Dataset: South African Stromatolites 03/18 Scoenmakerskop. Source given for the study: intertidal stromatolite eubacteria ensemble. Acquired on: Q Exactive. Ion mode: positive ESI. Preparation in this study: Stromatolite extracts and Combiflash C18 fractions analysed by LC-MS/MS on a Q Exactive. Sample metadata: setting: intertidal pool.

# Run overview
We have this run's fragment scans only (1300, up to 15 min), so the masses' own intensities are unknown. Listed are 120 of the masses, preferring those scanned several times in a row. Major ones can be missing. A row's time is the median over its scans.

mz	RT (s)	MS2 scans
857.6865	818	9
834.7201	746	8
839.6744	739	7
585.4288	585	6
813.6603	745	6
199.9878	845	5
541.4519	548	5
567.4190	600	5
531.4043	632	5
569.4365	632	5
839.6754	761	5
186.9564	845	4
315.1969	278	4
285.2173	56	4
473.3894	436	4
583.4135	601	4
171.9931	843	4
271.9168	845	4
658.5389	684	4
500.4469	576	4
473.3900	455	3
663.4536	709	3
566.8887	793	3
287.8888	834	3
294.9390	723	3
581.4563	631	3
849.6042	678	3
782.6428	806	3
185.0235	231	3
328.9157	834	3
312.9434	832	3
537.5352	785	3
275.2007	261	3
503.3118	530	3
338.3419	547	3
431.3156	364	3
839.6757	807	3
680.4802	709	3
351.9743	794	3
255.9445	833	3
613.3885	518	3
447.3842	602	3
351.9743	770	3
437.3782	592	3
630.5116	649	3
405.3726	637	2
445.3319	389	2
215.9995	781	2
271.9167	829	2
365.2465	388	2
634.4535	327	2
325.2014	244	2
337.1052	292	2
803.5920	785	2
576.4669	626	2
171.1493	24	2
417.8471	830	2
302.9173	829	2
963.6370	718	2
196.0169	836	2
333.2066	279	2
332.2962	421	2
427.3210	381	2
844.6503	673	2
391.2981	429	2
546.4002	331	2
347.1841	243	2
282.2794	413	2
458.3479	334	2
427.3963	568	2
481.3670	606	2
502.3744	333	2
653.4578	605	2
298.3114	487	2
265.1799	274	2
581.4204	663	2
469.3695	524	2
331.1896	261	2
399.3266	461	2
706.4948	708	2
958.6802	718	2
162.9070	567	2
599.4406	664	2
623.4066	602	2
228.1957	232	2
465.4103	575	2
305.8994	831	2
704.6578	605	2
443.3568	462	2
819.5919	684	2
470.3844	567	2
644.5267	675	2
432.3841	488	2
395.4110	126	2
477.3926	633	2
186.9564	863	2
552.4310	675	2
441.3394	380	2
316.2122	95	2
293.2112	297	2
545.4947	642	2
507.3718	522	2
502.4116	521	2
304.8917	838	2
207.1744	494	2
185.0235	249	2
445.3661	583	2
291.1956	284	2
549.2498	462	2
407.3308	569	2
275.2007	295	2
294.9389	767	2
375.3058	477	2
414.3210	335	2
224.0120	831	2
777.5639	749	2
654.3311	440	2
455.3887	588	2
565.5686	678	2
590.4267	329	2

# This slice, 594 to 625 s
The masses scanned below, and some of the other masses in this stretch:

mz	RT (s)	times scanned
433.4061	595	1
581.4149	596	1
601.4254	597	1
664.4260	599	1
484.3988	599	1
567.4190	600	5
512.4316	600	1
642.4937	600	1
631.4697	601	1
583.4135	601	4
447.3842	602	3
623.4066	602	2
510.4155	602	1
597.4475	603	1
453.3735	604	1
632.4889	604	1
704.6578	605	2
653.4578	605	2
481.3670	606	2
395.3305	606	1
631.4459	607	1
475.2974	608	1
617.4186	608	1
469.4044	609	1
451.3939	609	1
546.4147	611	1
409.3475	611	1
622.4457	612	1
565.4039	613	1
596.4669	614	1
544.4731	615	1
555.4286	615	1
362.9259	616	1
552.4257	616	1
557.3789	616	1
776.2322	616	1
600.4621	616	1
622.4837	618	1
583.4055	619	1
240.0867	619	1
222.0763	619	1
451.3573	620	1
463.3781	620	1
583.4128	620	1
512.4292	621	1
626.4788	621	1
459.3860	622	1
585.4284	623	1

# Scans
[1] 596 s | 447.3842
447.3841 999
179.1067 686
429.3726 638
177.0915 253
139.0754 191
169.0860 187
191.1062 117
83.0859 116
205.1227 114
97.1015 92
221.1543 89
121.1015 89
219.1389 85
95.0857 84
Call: The ion is C29H51O3+.
Assigned peaks: 83.0859 C6H11+ | 95.0857 C7H11+ | 97.1015 C7H13+ | 121.1015 C9H13+ | 139.0754 C8H11O2+ | 169.0860 C9H13O3+ | 177.0915 C11H13O2+ | 179.1067 C11H15O2+ | 191.1062 C12H15O2+ | 205.1227 C13H17O2+ | 219.1389 C14H19O2+ | 221.1543 C14H21O2+ | 429.3726 C29H49O2+ loss of H2O | 447.3841 C29H51O3+ (precursor)

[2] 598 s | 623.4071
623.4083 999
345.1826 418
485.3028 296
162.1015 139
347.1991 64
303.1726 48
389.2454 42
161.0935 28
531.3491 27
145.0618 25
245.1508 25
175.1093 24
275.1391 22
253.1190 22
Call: C40H56NaO4+; most likely C40H56O4 as [M+Na]+. No structure assigned.
Structure candidates for C40H56O4 [M+Na]+, most likely first: 0.08 capsorubin, CC(C=CC=C(C)C=CC(=O)C1(C)CC(O)CC1(C)C)=CC=CC=C(C)C=CC=C(C)C=CC(=O)C1(C)CC(O)CC1(C)C | 0.05 violaxanthin, CC(C=CC=C(C)C=CC12OC1(C)CC(O)CC2(C)C)=CC=CC=C(C)C=CC=C(C)C=CC12OC1(C)CC(O)CC2(C)C | 0.03 Capsanthin-3,6-epoxide, CC(C=CC=C(C)C=CC(=O)C1(C)CC(O)CC1(C)C)=CC=CC=C(C)C=CC=C(C)C=CC12OC(CC1(C)C)CC2(C)O | 0.84 something else
Assigned peaks: 145.0618 C8H10NaO+ | 161.0935 C9H14NaO+ | 175.1093 C10H16NaO+ | 245.1508 C14H22NaO2+ | 253.1190 C15H18NaO2+ | 303.1726 C20H24NaO+ | 345.1826 C22H26NaO2+ | 389.2454 C25H34NaO2+ | 485.3028 C31H42NaO3+ loss of C9H14O | 531.3491 C35H47O4+ loss of C5H9Na | 623.4083 C40H56NaO4+ (precursor)

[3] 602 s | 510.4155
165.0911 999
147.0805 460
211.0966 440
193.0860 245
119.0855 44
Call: The ion is best explained as C30H56NO5+.
Assigned peaks: 119.0855 C9H11+ | 147.0805 C10H11O+ | 165.0911 C10H13O2+ | 193.0860 C11H13O3+ | 211.0966 C11H15O4+

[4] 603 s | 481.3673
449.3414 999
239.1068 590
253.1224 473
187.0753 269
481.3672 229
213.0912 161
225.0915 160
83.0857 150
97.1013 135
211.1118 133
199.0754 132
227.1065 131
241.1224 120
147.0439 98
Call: Mass differences fit CH4O to 449.3414. Candidate ion formulas, none certain: C32H49O3+ 0.86; C30H50NaO3+ 0.08. Assuming C32H49O3+: peaks explained: 449.3414 C31H45O2+, 253.1224 C17H17O2+, 241.1224 C16H17O2+, 239.1068 C16H15O2+, 227.1065 C15H15O2+, 225.0915 C15H13O2+, 213.0912 C14H13O2+, 211.1118 C15H15O+, 199.0754 C13H11O2+, 187.0753 C12H11O2+, 147.0439 C9H7O2+, 97.1013 C7H13+, 83.0857 C6H11+. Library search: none.

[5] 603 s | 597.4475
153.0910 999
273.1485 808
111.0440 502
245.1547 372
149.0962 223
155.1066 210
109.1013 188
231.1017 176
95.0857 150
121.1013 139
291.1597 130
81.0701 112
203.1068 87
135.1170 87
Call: Low-mass fragments fit 149.0962 C10H13O+, 135.1170 C10H15+, 121.1013 C9H13+, 109.1013 C8H13+, 95.0857 C7H11+, 81.0701 C6H9+. Candidate ion formulas, none certain: C33H61N2O7+ 0.47. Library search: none.

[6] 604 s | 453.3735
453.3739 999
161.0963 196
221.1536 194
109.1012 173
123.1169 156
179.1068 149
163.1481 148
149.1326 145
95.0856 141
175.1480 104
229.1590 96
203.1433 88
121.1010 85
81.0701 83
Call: The ion is C31H49O2+. Class: Prenol lipids.
Assigned peaks: 81.0701 C6H9+ | 95.0856 C7H11+ | 109.1012 C8H13+ | 121.1010 C9H13+ | 123.1169 C9H15+ | 149.1326 C11H17+ | 161.0963 C11H13O+ | 163.1481 C12H19+ | 175.1480 C13H19+ | 179.1068 C11H15O2+ | 203.1433 C14H19O+ | 221.1536 C14H21O2+ | 229.1590 C16H21O+ | 453.3739 C31H49O2+ (precursor)

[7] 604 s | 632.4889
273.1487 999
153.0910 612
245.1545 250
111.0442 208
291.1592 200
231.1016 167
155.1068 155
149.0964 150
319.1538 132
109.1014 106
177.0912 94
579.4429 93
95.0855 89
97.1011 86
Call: Best ion formula, uncertain: C38H66NO6+.
Assigned peaks: 95.0855 C7H11+ | 97.1011 C7H13+ | 109.1014 C8H13+ | 111.0442 C6H7O2+ | 149.0964 C10H13O+ | 153.0910 C9H13O2+ | 155.1068 C9H15O2+ | 177.0912 C11H13O2+ | 231.1016 C14H15O3+ | 245.1545 C16H21O2+ | 273.1487 C17H21O3+ | 291.1592 C17H23O4+ | 319.1538 C18H23O5+ | 579.4429 C38H59O4+ loss of 2 H2O + NH3

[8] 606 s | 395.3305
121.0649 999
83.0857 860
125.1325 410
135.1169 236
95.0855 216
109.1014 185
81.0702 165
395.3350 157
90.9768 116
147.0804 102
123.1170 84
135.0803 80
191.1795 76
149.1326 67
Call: C28H43O+; most likely C28H42O as [M+H]+. No structure assigned. Class: Steroids and steroid derivatives.
Structure candidates for C28H42O [M+H]+, most likely first: 0.17 24-methylenecholesta-1,4-dien-3-one, C=C(CCC(C)C1CCC2C3CCC4=CC(=O)C=CC4(C)C3CCC12C)C(C)C | 0.83 something else
Assigned peaks: 81.0702 C6H9+ | 83.0857 C6H11+ | 95.0855 C7H11+ | 109.1014 C8H13+ | 121.0649 C8H9O+ | 123.1170 C9H15+ | 125.1325 C9H17+ | 135.0803 C9H11O+ | 135.1169 C10H15+ | 147.0804 C10H11O+ | 149.1326 C11H17+ | 191.1795 C14H23+ | 395.3350 C28H43O+ (precursor)

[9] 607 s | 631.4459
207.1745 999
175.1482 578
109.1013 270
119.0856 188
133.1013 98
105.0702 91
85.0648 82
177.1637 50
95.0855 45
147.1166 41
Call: Low-mass fragments fit 133.1013 C10H13+, 119.0856 C9H11+, 109.1013 C8H13+, 105.0702 C8H9+. No confident formula. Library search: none.

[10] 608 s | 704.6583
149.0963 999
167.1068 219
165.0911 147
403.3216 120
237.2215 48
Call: Candidate ion formulas, none certain: C45H86NO4+ 0.53. Assuming C45H86NO4+: fragment formulas: 237.2215 C16H29O+, 167.1068 C10H15O2+, 165.0911 C10H13O2+, 149.0963 C10H13O+. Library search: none.

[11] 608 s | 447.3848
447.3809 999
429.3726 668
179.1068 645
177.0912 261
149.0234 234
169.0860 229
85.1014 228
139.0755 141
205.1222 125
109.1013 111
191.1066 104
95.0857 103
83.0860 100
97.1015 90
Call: The ion is C29H51O3+. Class: Prenol lipids.
Assigned peaks: 83.0860 C6H11+ | 85.1014 C6H13+ | 95.0857 C7H11+ | 97.1015 C7H13+ | 109.1013 C8H13+ | 139.0755 C8H11O2+ | 169.0860 C9H13O3+ | 177.0912 C11H13O2+ | 179.1068 C11H15O2+ | 191.1066 C12H15O2+ | 205.1222 C13H17O2+ | 429.3726 C29H49O2+ loss of H2O | 447.3809 C29H51O3+ (precursor)

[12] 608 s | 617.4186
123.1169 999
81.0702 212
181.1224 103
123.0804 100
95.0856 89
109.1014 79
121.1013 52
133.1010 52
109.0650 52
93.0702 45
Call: Best ion formula, uncertain: C40H57O5+. This scan alone may not settle the call.
Assigned peaks: 81.0702 C6H9+ | 93.0702 C7H9+ | 95.0856 C7H11+ | 109.0650 C7H9O+ | 109.1014 C8H13+ | 121.1013 C9H13+ | 123.0804 C8H11O+ | 123.1169 C9H15+ | 133.1010 C10H13+ | 181.1224 C11H17O2+

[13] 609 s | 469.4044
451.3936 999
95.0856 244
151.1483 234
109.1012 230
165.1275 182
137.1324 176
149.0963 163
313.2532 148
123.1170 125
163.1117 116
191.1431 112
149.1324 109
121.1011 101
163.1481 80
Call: The ion is C32H53O2+.
Structure candidates for C32H52O2 [M+H]+, most likely first: 0.06 CCC(O)C12CCC3C(CCC4C3(C)CCC3C(C)(C)C(C)CCC34C)C1=C(C(C)C)C(=O)C2 | 0.04 C=CC12CCC(C)(C3(C)CCC4C(C)(C)C(O)CCC4(C)C3CCC)CC1=C(C(C)C)C(=O)C2 | 0.90 something else
Assigned peaks: 95.0856 C7H11+ | 109.1012 C8H13+ | 121.1011 C9H13+ | 123.1170 C9H15+ | 137.1324 C10H17+ | 149.0963 C10H13O+ | 149.1324 C11H17+ | 151.1483 C11H19+ | 163.1117 C11H15O+ | 163.1481 C12H19+ | 165.1275 C11H17O+ | 191.1431 C13H19O+ | 313.2532 C22H33O+ loss of C10H20O | 451.3936 C32H51O+ loss of H2O

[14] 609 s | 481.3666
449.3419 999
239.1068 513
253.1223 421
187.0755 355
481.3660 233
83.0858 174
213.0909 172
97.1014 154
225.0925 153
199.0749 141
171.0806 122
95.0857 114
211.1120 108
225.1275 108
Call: Mass differences fit CH4O to 449.3419. Candidate ion formulas, none certain: C32H49O3+ 0.59. Assuming C32H49O3+: fragment formulas: 449.3419 C31H45O2+, 253.1223 C17H17O2+, 239.1068 C16H15O2+, 225.1275 C16H17O+, 213.0909 C14H13O2+, 211.1120 C15H15O+, 199.0749 C13H11O2+, 187.0755 C12H11O2+, 171.0806 C12H11O+, 97.1014 C7H13+, 95.0857 C7H11+, 83.0858 C6H11+. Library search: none.

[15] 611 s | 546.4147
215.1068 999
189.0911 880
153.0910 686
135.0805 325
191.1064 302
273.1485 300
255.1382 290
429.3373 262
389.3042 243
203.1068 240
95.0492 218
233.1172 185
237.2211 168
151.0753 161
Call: Candidate ion formulas, none certain: C33H56NO5+ 0.82. Assuming C33H56NO5+: peaks explained: 429.3373 C28H45O3+, 389.3042 C25H41O3+, 273.1485 C17H21O3+, 255.1382 C17H19O2+, 237.2211 C16H29O+, 233.1172 C14H17O3+, 215.1068 C14H15O2+, 203.1068 C13H15O2+, 191.1064 C12H15O2+, 189.0911 C12H13O2+, 153.0910 C9H13O2+, 151.0753 C9H11O2+, 135.0805 C9H11O+, 95.0492 C6H7O+. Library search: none.

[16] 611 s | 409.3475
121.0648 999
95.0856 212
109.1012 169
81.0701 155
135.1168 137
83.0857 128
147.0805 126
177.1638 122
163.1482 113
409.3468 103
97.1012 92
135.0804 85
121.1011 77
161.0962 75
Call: C29H45O+; most likely C29H44O as [M+H]+. No structure assigned.
Structure candidates for C29H44O [M+H]+, most likely first: 0.53 CCC(C=CC(C)C1CCC2C3CCC4=CC(=O)C=CC4(C)C3CCC12C)C(C)C | 0.07 CCC(C=CC(C)C1CCC2C3CCC4=CC=CC(=O)C4(C)C3CCC12C)C(C)C | 0.04 CCC(C=CC(C)C1CCC2C3CC(=O)C4=CC=CCC4(C)C3CCC12C)C(C)C | 0.36 something else
Assigned peaks: 81.0701 C6H9+ | 83.0857 C6H11+ | 95.0856 C7H11+ | 97.1012 C7H13+ | 109.1012 C8H13+ | 121.0648 C8H9O+ | 121.1011 C9H13+ | 135.0804 C9H11O+ | 135.1168 C10H15+ | 147.0805 C10H11O+ | 161.0962 C11H13O+ | 163.1482 C12H19+ | 177.1638 C13H21+ | 409.3468 C29H45O+ (precursor)

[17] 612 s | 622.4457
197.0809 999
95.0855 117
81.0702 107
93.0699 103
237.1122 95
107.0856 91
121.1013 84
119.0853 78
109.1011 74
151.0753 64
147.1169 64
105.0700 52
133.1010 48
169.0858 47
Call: Candidate ion formulas, none certain: C32H65NO8P+ 0.54; C39H60NO5+ 0.16. If right, neutral C32H64NO8P, [M+H]+. Assuming C32H65NO8P+: assigned product ions: 237.1122 C13H17O4+, 197.0809 C10H13O4+, 169.0858 C9H13O3+, 151.0753 C9H11O2+, 147.1169 C11H15+, 133.1010 C10H13+, 121.1013 C9H13+, 119.0853 C9H11+, 109.1011 C8H13+, 107.0856 C8H11+, 105.0700 C8H9+, 95.0855 C7H11+, 93.0699 C7H9+, 81.0702 C6H9+. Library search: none.

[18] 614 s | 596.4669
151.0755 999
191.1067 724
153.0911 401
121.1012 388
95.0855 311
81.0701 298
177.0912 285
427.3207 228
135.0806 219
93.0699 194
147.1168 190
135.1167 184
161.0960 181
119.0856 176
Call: Best ion formula, uncertain: C38H62NO4+.
Assigned peaks: 81.0701 C6H9+ | 93.0699 C7H9+ | 95.0855 C7H11+ | 119.0856 C9H11+ | 121.1012 C9H13+ | 135.0806 C9H11O+ | 135.1167 C10H15+ | 147.1168 C11H15+ | 151.0755 C9H11O2+ | 153.0911 C9H13O2+ | 161.0960 C11H13O+ | 177.0912 C11H13O2+ | 191.1067 C12H15O2+ | 427.3207 C28H43O3+ loss of C10H19NO

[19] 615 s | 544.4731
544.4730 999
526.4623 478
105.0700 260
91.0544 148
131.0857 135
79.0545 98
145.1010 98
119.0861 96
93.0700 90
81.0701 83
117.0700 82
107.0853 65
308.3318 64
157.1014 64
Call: Best ion formula, uncertain: C35H62NO3+.
Assigned peaks: 79.0545 C6H7+ | 81.0701 C6H9+ | 91.0544 C7H7+ | 93.0700 C7H9+ | 105.0700 C8H9+ | 107.0853 C8H11+ | 117.0700 C9H9+ | 119.0861 C9H11+ | 131.0857 C10H11+ | 145.1010 C11H13+ | 157.1014 C12H13+ | 308.3318 C21H42N+ | 526.4623 C35H60NO2+ loss of H2O | 544.4730 C35H62NO3+ (precursor)

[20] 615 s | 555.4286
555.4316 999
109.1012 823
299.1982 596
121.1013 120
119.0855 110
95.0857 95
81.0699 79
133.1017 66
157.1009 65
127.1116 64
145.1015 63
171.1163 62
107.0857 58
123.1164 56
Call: Low-mass fragments fit 171.1163 C13H15+, 157.1009 C12H13+, 145.1015 C11H13+, 133.1017 C10H13+, 123.1164 C9H15+, 121.1013 C9H13+, 119.0855 C9H11+, 109.1012 C8H13+, 107.0857 C8H11+, 95.0857 C7H11+, 81.0699 C6H9+. No confident formula. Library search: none.

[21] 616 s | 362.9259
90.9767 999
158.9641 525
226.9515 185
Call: Likely salt cluster ion.

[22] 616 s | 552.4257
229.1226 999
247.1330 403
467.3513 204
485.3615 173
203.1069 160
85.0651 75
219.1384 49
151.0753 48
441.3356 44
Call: C32H58NO6+; most likely C32H54O6 as [M+NH4]+. No structure assigned.
Assigned peaks: 85.0651 C5H9O+ | 151.0753 C9H11O2+ | 203.1069 C13H15O2+ | 219.1384 C14H19O2+ | 229.1226 C15H17O2+ | 247.1330 C15H19O3+ | 441.3356 C29H45O3+ | 467.3513 C31H47O3+ | 485.3615 C31H49O4+

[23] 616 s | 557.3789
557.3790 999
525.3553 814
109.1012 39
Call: Appears at about the same time as scan 22, and the two masses fit one molecule, C32H54O6, as [M+NH4]+ there and [M+Na]+ here. That would make the ion C32H54NaO6+.
Assigned peaks: 109.1012 C8H13+ | 525.3553 C31H50NaO5+ loss of CH4O | 557.3790 C32H54NaO6+ (precursor)

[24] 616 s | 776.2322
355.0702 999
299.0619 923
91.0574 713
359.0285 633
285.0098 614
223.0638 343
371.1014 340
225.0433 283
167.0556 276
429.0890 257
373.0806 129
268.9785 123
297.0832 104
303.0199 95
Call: Likely siloxane background ion.

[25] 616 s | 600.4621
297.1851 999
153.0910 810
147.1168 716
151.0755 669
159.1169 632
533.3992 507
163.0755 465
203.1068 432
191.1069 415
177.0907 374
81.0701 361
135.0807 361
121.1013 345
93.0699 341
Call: Best ion formula, uncertain: C37H62NO5+.
Assigned peaks: 81.0701 C6H9+ | 93.0699 C7H9+ | 121.1013 C9H13+ | 135.0807 C9H11O+ | 147.1168 C11H15+ | 151.0755 C9H11O2+ | 153.0910 C9H13O2+ | 159.1169 C12H15+ | 163.0755 C10H11O2+ | 177.0907 C11H13O2+ | 191.1069 C12H15O2+ | 203.1068 C13H15O2+ | 297.1851 C20H25O2+ | 533.3992 C36H53O3+

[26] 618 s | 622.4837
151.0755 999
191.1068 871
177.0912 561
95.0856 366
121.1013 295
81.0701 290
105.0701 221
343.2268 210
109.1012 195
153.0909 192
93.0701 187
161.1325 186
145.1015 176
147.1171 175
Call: Best ion formula, uncertain: C40H64NO4+.
Assigned peaks: 81.0701 C6H9+ | 93.0701 C7H9+ | 95.0856 C7H11+ | 105.0701 C8H9+ | 109.1012 C8H13+ | 121.1013 C9H13+ | 145.1015 C11H13+ | 147.1171 C11H15+ | 151.0755 C9H11O2+ | 153.0909 C9H13O2+ | 161.1325 C12H17+ | 177.0912 C11H13O2+ | 191.1068 C12H15O2+ | 343.2268 C22H31O3+

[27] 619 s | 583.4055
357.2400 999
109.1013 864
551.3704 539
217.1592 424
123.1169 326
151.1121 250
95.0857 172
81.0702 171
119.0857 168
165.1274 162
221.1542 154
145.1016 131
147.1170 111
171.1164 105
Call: Low-mass fragments fit 171.1164 C13H15+, 151.1121 C10H15O+, 147.1170 C11H15+, 145.1016 C11H13+, 123.1169 C9H15+, 119.0857 C9H11+, 109.1013 C8H13+, 95.0857 C7H11+, 81.0702 C6H9+. No confident formula. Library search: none.

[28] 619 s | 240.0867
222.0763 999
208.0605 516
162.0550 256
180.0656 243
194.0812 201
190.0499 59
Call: C11H14NO5+; most likely C11H13NO5 as [M+H]+. No structure assigned.
Structure candidates for C11H13NO5 [M+H]+, most likely first: 0.28 monocillinol B, C=C1OC2C=C(C(=O)OC)CC(O)C2NC1=O | 0.72 something else
Assigned peaks: 162.0550 C9H8NO2+ loss of C2H6O3 | 180.0656 C9H10NO3+ loss of C2H4O2 | 190.0499 C10H8NO3+ | 194.0812 C10H12NO3+ loss of CH2O2 | 208.0605 C10H10NO4+ loss of CH4O | 222.0763 C11H12NO4+ loss of H2O

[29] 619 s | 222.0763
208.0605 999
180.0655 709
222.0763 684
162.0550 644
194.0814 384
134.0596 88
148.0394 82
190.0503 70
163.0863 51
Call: Elutes with scan 28, and the two masses fit one molecule, C11H13NO5, as [M+H]+ there and [M+H-H2O]+ here. That would make the ion C11H12NO4+.
Assigned peaks: 134.0596 C8H8NO+ loss of C3H4O3 | 148.0394 C8H6NO2+ loss of C3H6O2 | 162.0550 C9H8NO2+ loss of C2H4O2 | 180.0655 C9H10NO3+ loss of C2H2O | 190.0503 C10H8NO3+ loss of CH4O | 194.0814 C10H12NO3+ loss of CO | 208.0605 C10H10NO4+ loss of CH2 | 222.0763 C11H12NO4+ (precursor)

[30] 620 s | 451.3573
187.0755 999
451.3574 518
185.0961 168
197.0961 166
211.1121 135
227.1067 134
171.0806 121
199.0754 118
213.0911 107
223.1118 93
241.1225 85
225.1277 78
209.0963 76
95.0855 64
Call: [M+H]+ of C31H46O2; a weak lead is Phylloquinone, CC(=CCC1=C(C)C(=O)c2ccccc2C1=O)CCCC(C)CCCC(C)CCCC(C)C or something close to it. Class: Prenol lipids.
Structure candidates, most likely first: 0.31 Phylloquinone, CC(=CCC1=C(C)C(=O)c2ccccc2C1=O)CCCC(C)CCCC(C)CCCC(C)C as [M+H]+ | 0.12 Cc1c2c(c3ccccc3c1O)OC(C)(CCCC(C)CCCC(C)CCCC(C)C)C=C2 as [M+H]+ | 0.04 2-Hydroxy-vitamin K, CC(=CCC1C(=O)c2ccccc2C(=O)C1(C)O)CCCC(C)CCCC(C)CCCC(C)C as [M+H-H2O]+ | 0.03 3-hydroxy-2-methyl-3-phytyl-2,3-dihydro-1,4-naphthoquinone, CC(=CCC1(O)C(=O)c2ccccc2C(=O)C1C)CCCC(C)CCCC(C)CCCC(C)C as [M+H-H2O]+ | 0.50 something else
Assigned peaks: 95.0855 C7H11+ | 171.0806 C12H11O+ | 185.0961 C13H13O+ | 187.0755 C12H11O2+ | 197.0961 C14H13O+ | 199.0754 C13H11O2+ | 209.0963 C15H13O+ | 211.1121 C15H15O+ | 213.0911 C14H13O2+ | 223.1118 C16H15O+ | 225.1277 C16H17O+ | 227.1067 C15H15O2+ | 241.1225 C16H17O2+ | 451.3574 C31H47O2+ (precursor)

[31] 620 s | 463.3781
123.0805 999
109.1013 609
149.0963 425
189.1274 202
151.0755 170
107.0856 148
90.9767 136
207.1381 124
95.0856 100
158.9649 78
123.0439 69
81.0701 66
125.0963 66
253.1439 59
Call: Best ion formula, uncertain: C29H51O4+.
Assigned peaks: 81.0701 C6H9+ | 95.0856 C7H11+ | 107.0856 C8H11+ | 109.1013 C8H13+ | 123.0439 C7H7O2+ | 123.0805 C8H11O+ | 125.0963 C8H13O+ | 149.0963 C10H13O+ | 151.0755 C9H11O2+ | 189.1274 C13H17O+ | 207.1381 C13H19O2+ | 253.1439 C14H21O4+

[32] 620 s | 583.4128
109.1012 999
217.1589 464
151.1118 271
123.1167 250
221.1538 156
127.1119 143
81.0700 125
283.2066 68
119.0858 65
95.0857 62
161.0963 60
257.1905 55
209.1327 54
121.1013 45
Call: The ion is C40H55O3+. This ion alone may not settle the call.
Assigned peaks: 81.0700 C6H9+ | 95.0857 C7H11+ | 109.1012 C8H13+ | 119.0858 C9H11+ | 121.1013 C9H13+ | 123.1167 C9H15+ | 127.1119 C8H15O+ | 151.1118 C10H15O+ | 161.0963 C11H13O+ | 209.1327 C16H17+ | 217.1589 C15H21O+ | 221.1538 C14H21O2+ | 257.1905 C18H25O+ | 283.2066 C20H27O+

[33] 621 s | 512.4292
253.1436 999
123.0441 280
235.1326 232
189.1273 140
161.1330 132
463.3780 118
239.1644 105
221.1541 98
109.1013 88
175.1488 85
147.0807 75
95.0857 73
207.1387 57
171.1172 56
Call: Low-mass fragments fit 171.1172 C13H15+, 161.1330 C12H17+, 123.0441 C7H7O2+, 109.1013 C8H13+, 95.0857 C7H11+. Candidate ion formulas, none certain: C30H58NO5+ 0.38. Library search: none.

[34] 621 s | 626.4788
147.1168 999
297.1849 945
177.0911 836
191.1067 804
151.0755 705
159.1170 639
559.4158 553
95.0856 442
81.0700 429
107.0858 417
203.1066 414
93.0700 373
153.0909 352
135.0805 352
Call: Best ion formula, uncertain: C39H64NO5+.
Assigned peaks: 81.0700 C6H9+ | 93.0700 C7H9+ | 95.0856 C7H11+ | 107.0858 C8H11+ | 135.0805 C9H11O+ | 147.1168 C11H15+ | 151.0755 C9H11O2+ | 153.0909 C9H13O2+ | 159.1170 C12H15+ | 177.0911 C11H13O2+ | 191.1067 C12H15O2+ | 203.1066 C13H15O2+ | 297.1849 C20H25O2+ | 559.4158 C38H55O3+

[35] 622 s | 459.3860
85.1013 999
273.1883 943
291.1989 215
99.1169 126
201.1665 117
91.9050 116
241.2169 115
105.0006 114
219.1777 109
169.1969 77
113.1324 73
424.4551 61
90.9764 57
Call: Low-mass fragments fit 113.1324 C8H17+, 99.1169 C7H15+, 85.1013 C6H13+. Candidate ion formulas, none certain: C27H55O3S+ 0.22. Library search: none.

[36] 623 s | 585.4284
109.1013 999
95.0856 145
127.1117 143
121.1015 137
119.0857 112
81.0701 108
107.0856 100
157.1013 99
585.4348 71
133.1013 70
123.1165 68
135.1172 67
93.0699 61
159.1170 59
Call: [M+H]+ of C40H56O3; a weak lead is Antheraxanthin, CC(C=CC=C(C)C=CC1=C(C)CC(O)CC1(C)C)=CC=CC=C(C)C=CC=C(C)C=CC12OC1(C)CC(O)CC2(C)C or something close to it. Class: Prenol lipids.
Assigned peaks: 81.0701 C6H9+ | 93.0699 C7H9+ | 95.0856 C7H11+ | 107.0856 C8H11+ | 109.1013 C8H13+ | 119.0857 C9H11+ | 121.1015 C9H13+ | 123.1165 C9H15+ | 127.1117 C8H15O+ | 133.1013 C10H13+ | 135.1172 C10H15+ | 157.1013 C12H13+ | 159.1170 C12H15+ | 585.4348 C40H57O3+ (precursor)

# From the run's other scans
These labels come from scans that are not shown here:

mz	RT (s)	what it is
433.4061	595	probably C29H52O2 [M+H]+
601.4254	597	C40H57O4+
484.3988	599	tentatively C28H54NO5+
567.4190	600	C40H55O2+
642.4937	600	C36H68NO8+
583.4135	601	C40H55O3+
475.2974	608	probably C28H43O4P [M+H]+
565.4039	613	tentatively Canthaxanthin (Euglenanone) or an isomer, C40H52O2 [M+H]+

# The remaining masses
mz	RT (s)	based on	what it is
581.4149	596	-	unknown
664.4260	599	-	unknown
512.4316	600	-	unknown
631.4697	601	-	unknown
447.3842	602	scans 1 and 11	C29H51O3+
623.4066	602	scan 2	probably C40H56O4 [M+Na]+
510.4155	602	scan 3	C30H56NO5+
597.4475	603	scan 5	unknown
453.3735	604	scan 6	C31H49O2+
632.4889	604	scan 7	tentatively C38H66NO6+
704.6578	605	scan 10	unknown
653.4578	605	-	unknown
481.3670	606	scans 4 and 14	unknown
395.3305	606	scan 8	probably C28H42O [M+H]+
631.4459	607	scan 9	unknown
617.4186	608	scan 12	tentatively C40H57O5+
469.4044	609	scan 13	C32H53O2+
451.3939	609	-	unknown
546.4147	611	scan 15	unknown
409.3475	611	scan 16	probably C29H44O [M+H]+
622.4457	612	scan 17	unknown
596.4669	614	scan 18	tentatively C38H62NO4+
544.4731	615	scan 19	tentatively C35H62NO3+
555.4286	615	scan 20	unknown
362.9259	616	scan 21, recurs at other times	probably a salt cluster ion (perhaps background, or a peak's tail)
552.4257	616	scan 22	probably C32H54O6 [M+NH4]+
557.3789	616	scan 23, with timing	probably [M+Na]+ of the molecule that gives 552.4257 (C32H54O6)
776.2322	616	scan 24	probably a siloxane background ion
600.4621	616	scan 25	tentatively C37H62NO5+
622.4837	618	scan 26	tentatively C40H64NO4+
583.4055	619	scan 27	unknown
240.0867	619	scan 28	probably C11H13NO5 [M+H]+
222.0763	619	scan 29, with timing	probably [M+H-H2O]+ of the molecule that gives 240.0867 (C11H13NO5)
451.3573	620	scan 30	tentatively Phylloquinone or an isomer, C31H46O2 [M+H]+
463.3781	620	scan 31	tentatively C29H51O4+
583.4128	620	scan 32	probably C40H55O3+
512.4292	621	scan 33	unknown
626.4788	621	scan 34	tentatively C39H64NO5+
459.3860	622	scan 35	unknown
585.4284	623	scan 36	tentatively Antheraxanthin or an isomer, C40H56O3 [M+H]+

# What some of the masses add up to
- At 616 s, 2 masses probably come from one molecule, C32H54O6: 552.4257 [M+NH4]+ and 557.3789 [M+Na]+.
- At 619 s, 2 masses probably come from one molecule, C11H13NO5: 240.0867 [M+H]+ and 222.0763 [M+H-H2O]+.